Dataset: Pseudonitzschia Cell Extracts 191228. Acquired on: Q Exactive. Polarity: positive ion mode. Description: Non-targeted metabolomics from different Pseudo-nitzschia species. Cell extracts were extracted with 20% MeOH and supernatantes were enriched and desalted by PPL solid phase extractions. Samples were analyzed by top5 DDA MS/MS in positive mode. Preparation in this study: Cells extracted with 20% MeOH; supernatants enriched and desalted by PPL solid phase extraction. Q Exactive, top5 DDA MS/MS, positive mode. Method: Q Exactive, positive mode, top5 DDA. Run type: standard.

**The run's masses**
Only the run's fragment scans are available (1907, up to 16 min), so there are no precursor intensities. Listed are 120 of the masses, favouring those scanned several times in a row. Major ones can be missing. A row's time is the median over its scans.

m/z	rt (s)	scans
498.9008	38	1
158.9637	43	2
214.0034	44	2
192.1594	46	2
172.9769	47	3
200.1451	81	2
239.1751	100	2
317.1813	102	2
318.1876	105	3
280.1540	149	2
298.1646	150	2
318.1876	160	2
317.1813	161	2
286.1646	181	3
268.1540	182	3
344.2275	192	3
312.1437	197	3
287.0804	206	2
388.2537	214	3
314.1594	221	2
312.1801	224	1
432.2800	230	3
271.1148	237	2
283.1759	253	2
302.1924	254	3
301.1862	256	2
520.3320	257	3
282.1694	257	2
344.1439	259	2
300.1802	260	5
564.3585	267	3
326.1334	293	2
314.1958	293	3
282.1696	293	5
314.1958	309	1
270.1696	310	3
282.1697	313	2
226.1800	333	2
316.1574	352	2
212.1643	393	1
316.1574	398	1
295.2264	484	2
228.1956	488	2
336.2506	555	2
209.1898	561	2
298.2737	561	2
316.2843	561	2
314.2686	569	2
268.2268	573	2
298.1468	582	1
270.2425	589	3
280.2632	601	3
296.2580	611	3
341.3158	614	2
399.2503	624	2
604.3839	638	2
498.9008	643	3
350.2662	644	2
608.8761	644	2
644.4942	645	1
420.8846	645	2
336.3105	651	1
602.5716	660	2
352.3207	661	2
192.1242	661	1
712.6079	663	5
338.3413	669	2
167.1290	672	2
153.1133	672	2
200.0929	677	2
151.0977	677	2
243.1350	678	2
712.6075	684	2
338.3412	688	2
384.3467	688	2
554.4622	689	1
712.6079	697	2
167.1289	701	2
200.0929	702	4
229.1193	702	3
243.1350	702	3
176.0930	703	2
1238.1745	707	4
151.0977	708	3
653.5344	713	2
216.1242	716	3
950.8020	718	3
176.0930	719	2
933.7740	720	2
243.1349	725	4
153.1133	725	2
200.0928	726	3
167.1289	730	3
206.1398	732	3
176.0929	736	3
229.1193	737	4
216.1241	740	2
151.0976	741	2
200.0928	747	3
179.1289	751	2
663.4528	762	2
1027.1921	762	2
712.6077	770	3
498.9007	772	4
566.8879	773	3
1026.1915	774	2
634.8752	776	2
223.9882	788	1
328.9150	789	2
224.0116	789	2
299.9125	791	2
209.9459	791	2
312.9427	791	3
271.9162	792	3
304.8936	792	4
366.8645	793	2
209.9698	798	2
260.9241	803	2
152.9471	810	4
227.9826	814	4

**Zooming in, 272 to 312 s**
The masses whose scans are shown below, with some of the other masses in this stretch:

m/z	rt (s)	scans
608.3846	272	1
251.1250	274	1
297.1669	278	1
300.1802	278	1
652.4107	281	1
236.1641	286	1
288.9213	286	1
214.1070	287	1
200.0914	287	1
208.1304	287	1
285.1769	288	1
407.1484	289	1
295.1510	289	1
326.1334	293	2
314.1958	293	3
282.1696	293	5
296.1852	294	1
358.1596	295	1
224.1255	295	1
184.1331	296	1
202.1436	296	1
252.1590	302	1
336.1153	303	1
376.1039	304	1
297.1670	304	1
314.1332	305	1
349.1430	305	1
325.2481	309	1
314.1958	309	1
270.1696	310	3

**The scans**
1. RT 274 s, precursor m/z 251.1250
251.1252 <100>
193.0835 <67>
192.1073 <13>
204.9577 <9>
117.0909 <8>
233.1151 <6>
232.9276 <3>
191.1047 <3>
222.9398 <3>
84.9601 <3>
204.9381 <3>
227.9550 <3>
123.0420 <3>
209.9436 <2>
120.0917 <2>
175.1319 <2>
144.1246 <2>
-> C12H20NaO4+; most likely C12H20O4 as [M+Na]+. No structure assigned. This scan alone may not settle the call.
Peaks: 251.1252 C12H20NaO4+ (precursor); 233.1151 C12H18NaO3+ loss of H2O; 193.0835 C9H14NaO3+ loss of C3H6O; 191.1047 C10H16NaO2+ loss of C2H4O2; 123.0420 C5H8NaO2+; 117.0909 C6H13O2+

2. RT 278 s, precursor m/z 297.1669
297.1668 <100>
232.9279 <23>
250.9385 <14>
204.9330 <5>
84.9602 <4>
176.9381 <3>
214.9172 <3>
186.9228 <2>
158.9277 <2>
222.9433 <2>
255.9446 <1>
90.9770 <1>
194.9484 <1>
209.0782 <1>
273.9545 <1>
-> Likely inorganic or metal-containing ion.

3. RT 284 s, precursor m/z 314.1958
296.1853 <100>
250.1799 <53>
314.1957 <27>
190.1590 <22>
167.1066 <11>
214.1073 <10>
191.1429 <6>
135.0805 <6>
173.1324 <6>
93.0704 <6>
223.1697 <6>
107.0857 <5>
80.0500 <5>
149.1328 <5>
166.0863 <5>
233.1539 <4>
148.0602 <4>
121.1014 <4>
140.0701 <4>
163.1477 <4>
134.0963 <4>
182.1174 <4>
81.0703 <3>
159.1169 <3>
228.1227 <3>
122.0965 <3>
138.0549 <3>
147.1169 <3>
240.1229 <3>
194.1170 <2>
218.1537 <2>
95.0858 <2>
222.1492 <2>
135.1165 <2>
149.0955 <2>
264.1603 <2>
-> C16H28NO5+; most likely C16H27NO5 as [M+H]+. No structure assigned.
Peaks: 314.1957 C16H28NO5+ (precursor); 296.1853 C16H26NO4+ loss of H2O; 250.1799 C15H24NO2+ loss of CH2O2 + H2O; 233.1539 C15H21O2+; 223.1697 C14H23O2+ loss of C2H5NO3; 214.1073 C10H16NO4+; 191.1429 C13H19O+; 190.1590 C13H20N+; 173.1324 C13H17+; 167.1066 C10H15O2+; 166.0863 C9H12NO2+; 149.1328 C11H17+; 148.0602 C5H10NO4+; 135.0805 C9H11O+; 107.0857 C8H11+; 93.0704 C7H9+; 80.0500 C5H6N+

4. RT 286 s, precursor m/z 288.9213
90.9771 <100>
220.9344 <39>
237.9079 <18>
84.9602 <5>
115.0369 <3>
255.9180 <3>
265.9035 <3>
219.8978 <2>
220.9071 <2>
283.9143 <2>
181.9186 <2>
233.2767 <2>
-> Likely inorganic or metal-containing ion.

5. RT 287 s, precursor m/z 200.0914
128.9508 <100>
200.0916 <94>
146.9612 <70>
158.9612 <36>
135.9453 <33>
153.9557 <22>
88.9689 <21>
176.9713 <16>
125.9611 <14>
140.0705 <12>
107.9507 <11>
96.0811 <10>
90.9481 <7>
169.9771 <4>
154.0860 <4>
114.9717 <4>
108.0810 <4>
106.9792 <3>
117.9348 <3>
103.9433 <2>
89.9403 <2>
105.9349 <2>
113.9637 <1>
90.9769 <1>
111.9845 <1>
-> Tentative composition C9H14NO4+. The call may need more than this one scan. Much of the strong signal is not assigned to this ion.

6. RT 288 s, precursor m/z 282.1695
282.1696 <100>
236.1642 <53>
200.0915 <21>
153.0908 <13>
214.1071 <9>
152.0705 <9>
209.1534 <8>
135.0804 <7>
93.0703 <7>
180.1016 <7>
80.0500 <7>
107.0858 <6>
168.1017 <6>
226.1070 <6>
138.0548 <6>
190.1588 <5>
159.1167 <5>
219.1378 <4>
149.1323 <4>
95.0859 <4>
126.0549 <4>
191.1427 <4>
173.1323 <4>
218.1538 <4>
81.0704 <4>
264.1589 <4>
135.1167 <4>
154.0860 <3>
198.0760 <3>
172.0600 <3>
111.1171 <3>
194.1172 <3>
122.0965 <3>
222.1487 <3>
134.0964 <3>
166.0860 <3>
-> [M+H]+ of C15H23NO4; best candidate, uncertain: Dainic Acid A, CC(C)=CCC=C(C)C1CNC(C(=O)O)C1CC(=O)O.
Peaks: 282.1696 C15H24NO4+ (precursor); 236.1642 C14H22NO2+ loss of CH2O2; 226.1070 C11H16NO4+ loss of C4H8; 222.1487 C13H20NO2+ loss of C2H4O2; 219.1378 C14H19O2+ loss of CH5NO2; 218.1538 C14H20NO+ loss of CH2O2 + H2O; 214.1071 C10H16NO4+ loss of C5H8; 209.1534 C13H21O2+ loss of C2H3NO2; 200.0915 C9H14NO4+ loss of C6H10; 198.0760 C9H12NO4+ loss of C6H12; 194.1172 C11H16NO2+ loss of C4H8O2; 191.1427 C13H19O+ loss of C2H5NO3; 190.1588 C13H20N+ loss of C2H4O4; 180.1016 C10H14NO2+; 173.1323 C13H17+; 172.0600 C7H10NO4+; 168.1017 C9H14NO2+; 166.0860 C9H12NO2+; 159.1167 C12H15+; 154.0860 C8H12NO2+; 153.0908 C9H13O2+; 152.0705 C8H10NO2+; 149.1323 C11H17+; 138.0548 C7H8NO2+; 135.1167 C10H15+; 135.0804 C9H11O+; 134.0964 C9H12N+; 126.0549 C6H8NO2+; 122.0965 C8H12N+; 111.1171 C8H15+; 107.0858 C8H11+; 95.0859 C7H11+; 93.0703 C7H9+; 81.0704 C6H9+; 80.0500 C5H6N+
Ranked candidates for C15H23NO4 [M+H]+: 56% Dainic Acid A, CC(C)=CCC=C(C)C1CNC(C(=O)O)C1CC(=O)O; 44% something else

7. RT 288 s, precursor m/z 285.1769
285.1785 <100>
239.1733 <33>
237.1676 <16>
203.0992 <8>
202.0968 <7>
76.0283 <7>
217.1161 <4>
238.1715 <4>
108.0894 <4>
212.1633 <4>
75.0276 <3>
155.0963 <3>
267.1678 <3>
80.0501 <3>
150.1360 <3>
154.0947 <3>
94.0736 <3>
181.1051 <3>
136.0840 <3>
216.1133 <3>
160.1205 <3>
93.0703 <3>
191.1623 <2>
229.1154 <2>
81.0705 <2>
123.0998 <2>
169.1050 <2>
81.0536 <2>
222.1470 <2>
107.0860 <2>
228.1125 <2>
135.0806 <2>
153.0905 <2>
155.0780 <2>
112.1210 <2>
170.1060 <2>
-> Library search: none. No formula scored well. Mass differences fit H2O to 267.1678, CH2O2 to 239.1733, C5H8 to 217.1161.

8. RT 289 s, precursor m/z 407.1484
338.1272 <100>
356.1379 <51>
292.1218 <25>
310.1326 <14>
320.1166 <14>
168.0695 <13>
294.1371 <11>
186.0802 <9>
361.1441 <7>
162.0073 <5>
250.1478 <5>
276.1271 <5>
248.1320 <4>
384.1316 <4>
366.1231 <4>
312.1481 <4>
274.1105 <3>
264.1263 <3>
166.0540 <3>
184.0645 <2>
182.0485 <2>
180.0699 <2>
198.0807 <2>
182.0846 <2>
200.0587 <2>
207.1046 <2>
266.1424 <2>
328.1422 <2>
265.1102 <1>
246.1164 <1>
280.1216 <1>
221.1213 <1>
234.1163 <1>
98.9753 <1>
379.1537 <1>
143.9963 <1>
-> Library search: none. Ranked ion formulas (unconfirmed): C16H27N2O8S+ 0.29.

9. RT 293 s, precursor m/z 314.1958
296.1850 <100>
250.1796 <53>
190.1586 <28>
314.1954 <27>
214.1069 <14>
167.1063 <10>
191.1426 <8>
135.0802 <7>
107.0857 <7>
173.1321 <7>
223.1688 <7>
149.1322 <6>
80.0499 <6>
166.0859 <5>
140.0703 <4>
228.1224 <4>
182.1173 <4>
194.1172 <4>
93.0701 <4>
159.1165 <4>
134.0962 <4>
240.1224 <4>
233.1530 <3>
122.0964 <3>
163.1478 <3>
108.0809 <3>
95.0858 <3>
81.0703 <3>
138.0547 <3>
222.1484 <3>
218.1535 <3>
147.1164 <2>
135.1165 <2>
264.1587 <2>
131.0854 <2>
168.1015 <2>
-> C16H28NO5+; most likely C16H27NO5 as [M+H]+. No structure assigned.

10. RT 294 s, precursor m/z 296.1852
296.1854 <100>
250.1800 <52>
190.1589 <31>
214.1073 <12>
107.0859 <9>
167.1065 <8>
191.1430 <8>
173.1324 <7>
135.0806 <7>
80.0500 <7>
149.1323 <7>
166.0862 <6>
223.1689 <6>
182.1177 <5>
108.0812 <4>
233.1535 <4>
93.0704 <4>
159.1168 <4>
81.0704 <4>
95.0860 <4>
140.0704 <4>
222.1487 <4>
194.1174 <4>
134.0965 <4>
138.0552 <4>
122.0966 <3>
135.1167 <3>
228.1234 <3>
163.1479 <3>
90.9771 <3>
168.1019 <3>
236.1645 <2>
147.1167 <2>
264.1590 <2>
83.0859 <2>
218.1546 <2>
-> Appears at about the same time as scan 3, and the two masses fit one molecule, C16H27NO5, as [M+H]+ there and [M+H-H2O]+ here. That would make the ion C16H26NO4+.
Peaks: 296.1854 C16H26NO4+ (precursor); 264.1590 C15H22NO3+ loss of CH4O; 250.1800 C15H24NO2+ loss of CH2O2; 236.1645 C14H22NO2+ loss of C2H4O2; 233.1535 C15H21O2+ loss of CH5NO2; 228.1234 C11H18NO4+ loss of C5H8; 223.1689 C14H23O2+ loss of C2H3NO2; 222.1487 C13H20NO2+ loss of C3H6O2; 218.1546 C14H20NO+ loss of C2H6O3; 214.1073 C10H16NO4+ loss of C6H10; 194.1174 C11H16NO2+; 191.1430 C13H19O+; 190.1589 C13H20N+; 182.1177 C10H16NO2+; 173.1324 C13H17+; 168.1019 C9H14NO2+; 167.1065 C10H15O2+; 166.0862 C9H12NO2+; 163.1479 C12H19+; 159.1168 C12H15+; 149.1323 C11H17+; 147.1167 C11H15+; 140.0704 C7H10NO2+; 138.0552 C7H8NO2+; 135.1167 C10H15+; 135.0806 C9H11O+; 134.0965 C9H12N+; 122.0966 C8H12N+; 108.0812 C7H10N+; 107.0859 C8H11+; 95.0860 C7H11+; 93.0704 C7H9+; 81.0704 C6H9+; 80.0500 C5H6N+

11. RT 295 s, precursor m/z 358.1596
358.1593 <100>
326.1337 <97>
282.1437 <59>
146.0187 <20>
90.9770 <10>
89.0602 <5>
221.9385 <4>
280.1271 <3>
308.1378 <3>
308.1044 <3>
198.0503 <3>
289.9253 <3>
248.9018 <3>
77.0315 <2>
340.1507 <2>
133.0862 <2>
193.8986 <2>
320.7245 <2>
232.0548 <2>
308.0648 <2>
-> Elutes with scan 3, and together they fit one molecule, C16H27NO5, as [M+H]+ there and [M+2Na-H]+ here. Without that clue: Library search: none. Ranked ion formulas (unconfirmed): C17H29NO3PS+ 0.10. Mass differences fit CH4O to 326.1337.

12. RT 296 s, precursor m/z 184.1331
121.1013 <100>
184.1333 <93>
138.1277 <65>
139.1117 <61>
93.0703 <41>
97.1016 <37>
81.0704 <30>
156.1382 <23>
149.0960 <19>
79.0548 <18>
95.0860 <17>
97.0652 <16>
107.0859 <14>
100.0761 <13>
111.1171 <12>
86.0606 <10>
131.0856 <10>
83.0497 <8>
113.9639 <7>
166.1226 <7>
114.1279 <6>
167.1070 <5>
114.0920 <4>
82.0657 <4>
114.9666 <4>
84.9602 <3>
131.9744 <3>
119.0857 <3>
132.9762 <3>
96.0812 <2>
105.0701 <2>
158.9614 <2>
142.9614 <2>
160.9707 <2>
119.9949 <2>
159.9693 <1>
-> Level 3: related to the [M+H-H2O]+ ion of Sebacic acid, O=C(O)CCCCCCCCC(=O)O, with +HN -O (-0.9840 Da). (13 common, 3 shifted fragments) Ion formula C10H18NO2+. The formula is firmer than the structure.
Peaks: 184.1333 C10H18NO2+ (precursor); 167.1070 C10H15O2+ loss of NH3; 166.1226 C10H16NO+ loss of H2O; 156.1382 C9H18NO+ loss of CO; 149.0960 C10H13O+ loss of H2O + NH3; 139.1117 C9H15O+ loss of CH3NO; 138.1277 C9H16N+ loss of CH2O2; 131.0856 C10H11+ loss of 2 H2O + NH3; 121.1013 C9H13+ loss of CH5NO2; 119.0857 C9H11+; 111.1171 C8H15+ loss of C2H3NO2; 107.0859 C8H11+ loss of C2H7NO2; 97.1016 C7H13+ loss of C3H5NO2; 97.0652 C6H9O+ loss of C4H9NO; 96.0812 C6H10N+ loss of C4H8O2; 95.0860 C7H11+ loss of C3H7NO2; 93.0703 C7H9+ loss of C3H9NO2; 83.0497 C5H7O+; 82.0657 C5H8N+; 81.0704 C6H9+; 79.0548 C6H7+

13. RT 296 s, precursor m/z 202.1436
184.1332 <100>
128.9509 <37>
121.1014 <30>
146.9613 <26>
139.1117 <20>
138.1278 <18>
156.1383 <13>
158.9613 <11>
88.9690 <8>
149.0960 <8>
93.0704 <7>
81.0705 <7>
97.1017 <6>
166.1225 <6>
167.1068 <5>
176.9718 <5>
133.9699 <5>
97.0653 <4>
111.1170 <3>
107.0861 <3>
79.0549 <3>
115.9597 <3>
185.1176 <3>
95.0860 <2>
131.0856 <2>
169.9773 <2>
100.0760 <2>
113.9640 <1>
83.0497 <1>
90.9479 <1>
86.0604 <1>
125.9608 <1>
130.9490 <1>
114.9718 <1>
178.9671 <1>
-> C10H20NO3+; most likely C10H19NO3 as [M+H]+. No structure assigned.
Peaks: 184.1332 C10H18NO2+ loss of H2O; 167.1068 C10H15O2+ loss of H2O + NH3; 166.1225 C10H16NO+ loss of 2 H2O; 156.1383 C9H18NO+ loss of CH2O2; 149.0960 C10H13O+ loss of 2 H2O + NH3; 139.1117 C9H15O+ loss of CH5NO2; 138.1278 C9H16N+ loss of CH2O2 + H2O; 121.1014 C9H13+; 97.1017 C7H13+; 93.0704 C7H9+; 81.0705 C6H9+
Ranked candidates for C10H19NO3 [M+H]+: 46% 10-amino-10-oxodecanoic acid, NC(=O)CCCCCCCCC(=O)O; 54% something else

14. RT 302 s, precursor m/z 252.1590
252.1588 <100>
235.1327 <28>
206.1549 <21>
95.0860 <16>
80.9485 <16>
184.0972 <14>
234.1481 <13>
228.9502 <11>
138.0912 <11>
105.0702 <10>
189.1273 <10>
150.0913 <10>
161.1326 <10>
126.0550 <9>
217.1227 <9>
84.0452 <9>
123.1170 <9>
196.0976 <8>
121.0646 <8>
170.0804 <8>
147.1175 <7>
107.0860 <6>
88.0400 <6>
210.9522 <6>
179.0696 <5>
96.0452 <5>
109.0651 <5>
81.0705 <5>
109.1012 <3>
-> C14H22NO3+; most likely C14H21NO3 as [M+H]+. No structure assigned. Likely class: Prenol lipids.
Peaks: 252.1588 C14H22NO3+ (precursor); 235.1327 C14H19O3+ loss of NH3; 217.1227 C14H17O2+ loss of H2O + NH3; 206.1549 C13H20NO+ loss of CH2O2; 196.0976 C10H14NO3+ loss of C4H8; 189.1273 C13H17O+ loss of CH5NO2; 184.0972 C9H14NO3+ loss of C5H8; 161.1326 C12H17+ loss of C2H5NO3; 150.0913 C9H12NO+; 147.1175 C11H15+; 138.0912 C8H12NO+; 126.0550 C6H8NO2+; 123.1170 C9H15+; 121.0646 C8H9O+; 109.1012 C8H13+; 109.0651 C7H9O+; 107.0860 C8H11+; 105.0702 C8H9+; 96.0452 C5H6NO+; 95.0860 C7H11+; 88.0400 C3H6NO2+; 84.0452 C4H6NO+; 81.0705 C6H9+

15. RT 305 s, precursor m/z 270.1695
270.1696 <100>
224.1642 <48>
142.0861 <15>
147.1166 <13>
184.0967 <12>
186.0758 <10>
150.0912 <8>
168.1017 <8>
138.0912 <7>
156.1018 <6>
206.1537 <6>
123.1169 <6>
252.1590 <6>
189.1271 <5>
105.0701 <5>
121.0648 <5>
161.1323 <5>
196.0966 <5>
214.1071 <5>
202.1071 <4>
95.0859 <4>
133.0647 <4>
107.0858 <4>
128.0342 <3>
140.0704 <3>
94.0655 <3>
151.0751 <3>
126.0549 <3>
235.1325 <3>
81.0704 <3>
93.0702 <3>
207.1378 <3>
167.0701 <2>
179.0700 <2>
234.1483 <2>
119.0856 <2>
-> C14H24NO4+; most likely C14H23NO4 as [M+H]+. No structure assigned.
Peaks: 270.1696 C14H24NO4+ (precursor); 252.1590 C14H22NO3+ loss of H2O; 235.1325 C14H19O3+ loss of H2O + NH3; 224.1642 C13H22NO2+ loss of CH2O2; 214.1071 C10H16NO4+ loss of C4H8; 207.1378 C13H19O2+ loss of CH5NO2; 206.1537 C13H20NO+ loss of CH2O2 + H2O; 202.1071 C9H16NO4+ loss of C5H8; 196.0966 C10H14NO3+ loss of C4H10O; 189.1271 C13H17O+; 186.0758 C8H12NO4+ loss of C6H12; 184.0967 C9H14NO3+ loss of C5H10O; 168.1017 C9H14NO2+; 167.0701 C9H11O3+; 161.1323 C12H17+; 156.1018 C8H14NO2+; 151.0751 C9H11O2+; 150.0912 C9H12NO+; 147.1166 C11H15+; 142.0861 C7H12NO2+; 140.0704 C7H10NO2+; 138.0912 C8H12NO+; 133.0647 C9H9O+; 128.0342 C5H6NO3+; 126.0549 C6H8NO2+; 123.1169 C9H15+; 121.0648 C8H9O+; 119.0856 C9H11+; 107.0858 C8H11+; 105.0701 C8H9+; 95.0859 C7H11+; 94.0655 C6H8N+; 93.0702 C7H9+; 81.0704 C6H9+

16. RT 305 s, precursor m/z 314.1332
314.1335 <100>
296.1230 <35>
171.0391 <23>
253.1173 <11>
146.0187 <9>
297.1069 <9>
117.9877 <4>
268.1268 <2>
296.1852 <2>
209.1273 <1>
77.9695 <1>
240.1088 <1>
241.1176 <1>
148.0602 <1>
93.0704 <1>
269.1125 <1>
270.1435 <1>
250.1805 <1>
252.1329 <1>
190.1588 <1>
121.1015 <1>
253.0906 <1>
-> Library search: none. No formula scored well. Mass differences fit NH3 to 297.1069, H2O to 296.1230.

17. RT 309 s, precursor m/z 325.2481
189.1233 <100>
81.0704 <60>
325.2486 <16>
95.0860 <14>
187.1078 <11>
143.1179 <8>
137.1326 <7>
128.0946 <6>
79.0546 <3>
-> [M+H]+ of C18H32N2O3; best candidate, uncertain: CC1(C)C2CCC1(C)C(OC(=O)CN1CCN(CCO)CC1)C2.
Peaks: 325.2486 C18H33N2O3+ (precursor); 189.1233 C8H17N2O3+; 187.1078 C8H15N2O3+; 143.1179 C7H15N2O+; 137.1326 C10H17+; 95.0860 C7H11+; 81.0704 C6H9+
Ranked candidates for C18H32N2O3 [M+H]+: 67% CC1(C)C2CCC1(C)C(OC(=O)CN1CCN(CCO)CC1)C2; 33% something else

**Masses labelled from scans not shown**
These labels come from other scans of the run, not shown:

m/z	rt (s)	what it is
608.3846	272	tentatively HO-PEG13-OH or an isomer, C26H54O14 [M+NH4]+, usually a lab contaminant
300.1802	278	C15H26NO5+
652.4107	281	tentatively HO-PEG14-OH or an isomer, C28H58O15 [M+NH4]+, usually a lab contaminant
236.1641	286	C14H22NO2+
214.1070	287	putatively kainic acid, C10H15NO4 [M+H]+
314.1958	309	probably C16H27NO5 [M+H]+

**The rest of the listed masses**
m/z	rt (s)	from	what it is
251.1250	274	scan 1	probably C12H20O4 [M+Na]+
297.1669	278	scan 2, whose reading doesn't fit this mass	unassigned
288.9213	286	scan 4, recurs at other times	probably an inorganic or metal-containing ion (perhaps background, or a peak's tail)
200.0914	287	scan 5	tentatively C9H14NO4+ (the spectrum may be mixed)
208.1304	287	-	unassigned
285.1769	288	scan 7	unassigned
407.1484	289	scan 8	unassigned
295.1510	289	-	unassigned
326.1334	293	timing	probably [M+2Na-H]+ of the molecule that gives 282.1696 (tentatively Dainic Acid A)
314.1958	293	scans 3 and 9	probably C16H27NO5 [M+H]+
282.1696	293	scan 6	tentatively Dainic Acid A, C15H23NO4 [M+H]+
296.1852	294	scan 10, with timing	probably [M+H-H2O]+ of the molecule that gives 314.1958 (C16H27NO5)
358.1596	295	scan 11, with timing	probably [M+2Na-H]+ of the molecule that gives 314.1958 (C16H27NO5)
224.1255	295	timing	probably [M+Na]+ of the molecule that gives 202.1436 (C10H19NO3)
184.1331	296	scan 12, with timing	probably [M+H-H2O]+ of the molecule that gives 202.1436 (C10H19NO3)
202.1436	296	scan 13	probably C10H19NO3 [M+H]+
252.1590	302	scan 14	probably C14H21NO3 [M+H]+
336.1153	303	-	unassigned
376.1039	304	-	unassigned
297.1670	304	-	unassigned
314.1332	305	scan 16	unassigned
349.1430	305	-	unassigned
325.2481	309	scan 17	tentatively CC1(C)C2CCC1(C)C(OC(=O)CN1CCN(CCO)CC1)C2, C18H32N2O3 [M+H]+
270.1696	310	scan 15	probably C14H23NO4 [M+H]+

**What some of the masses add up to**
- At 293 s, 3 masses probably come from one molecule, C16H27NO5: 314.1958 [M+H]+, 296.1852 [M+H-H2O]+ and 358.1596 [M+2Na-H]+.
- At 293 s, 2 masses probably come from one molecule, tentatively Dainic Acid A (C15H23NO4): 282.1696 [M+H]+ and 326.1334 [M+2Na-H]+.
- At 296 s, 3 masses probably come from one molecule, C10H19NO3: 202.1436 [M+H]+, 224.1255 [M+Na]+ and 184.1331 [M+H-H2O]+.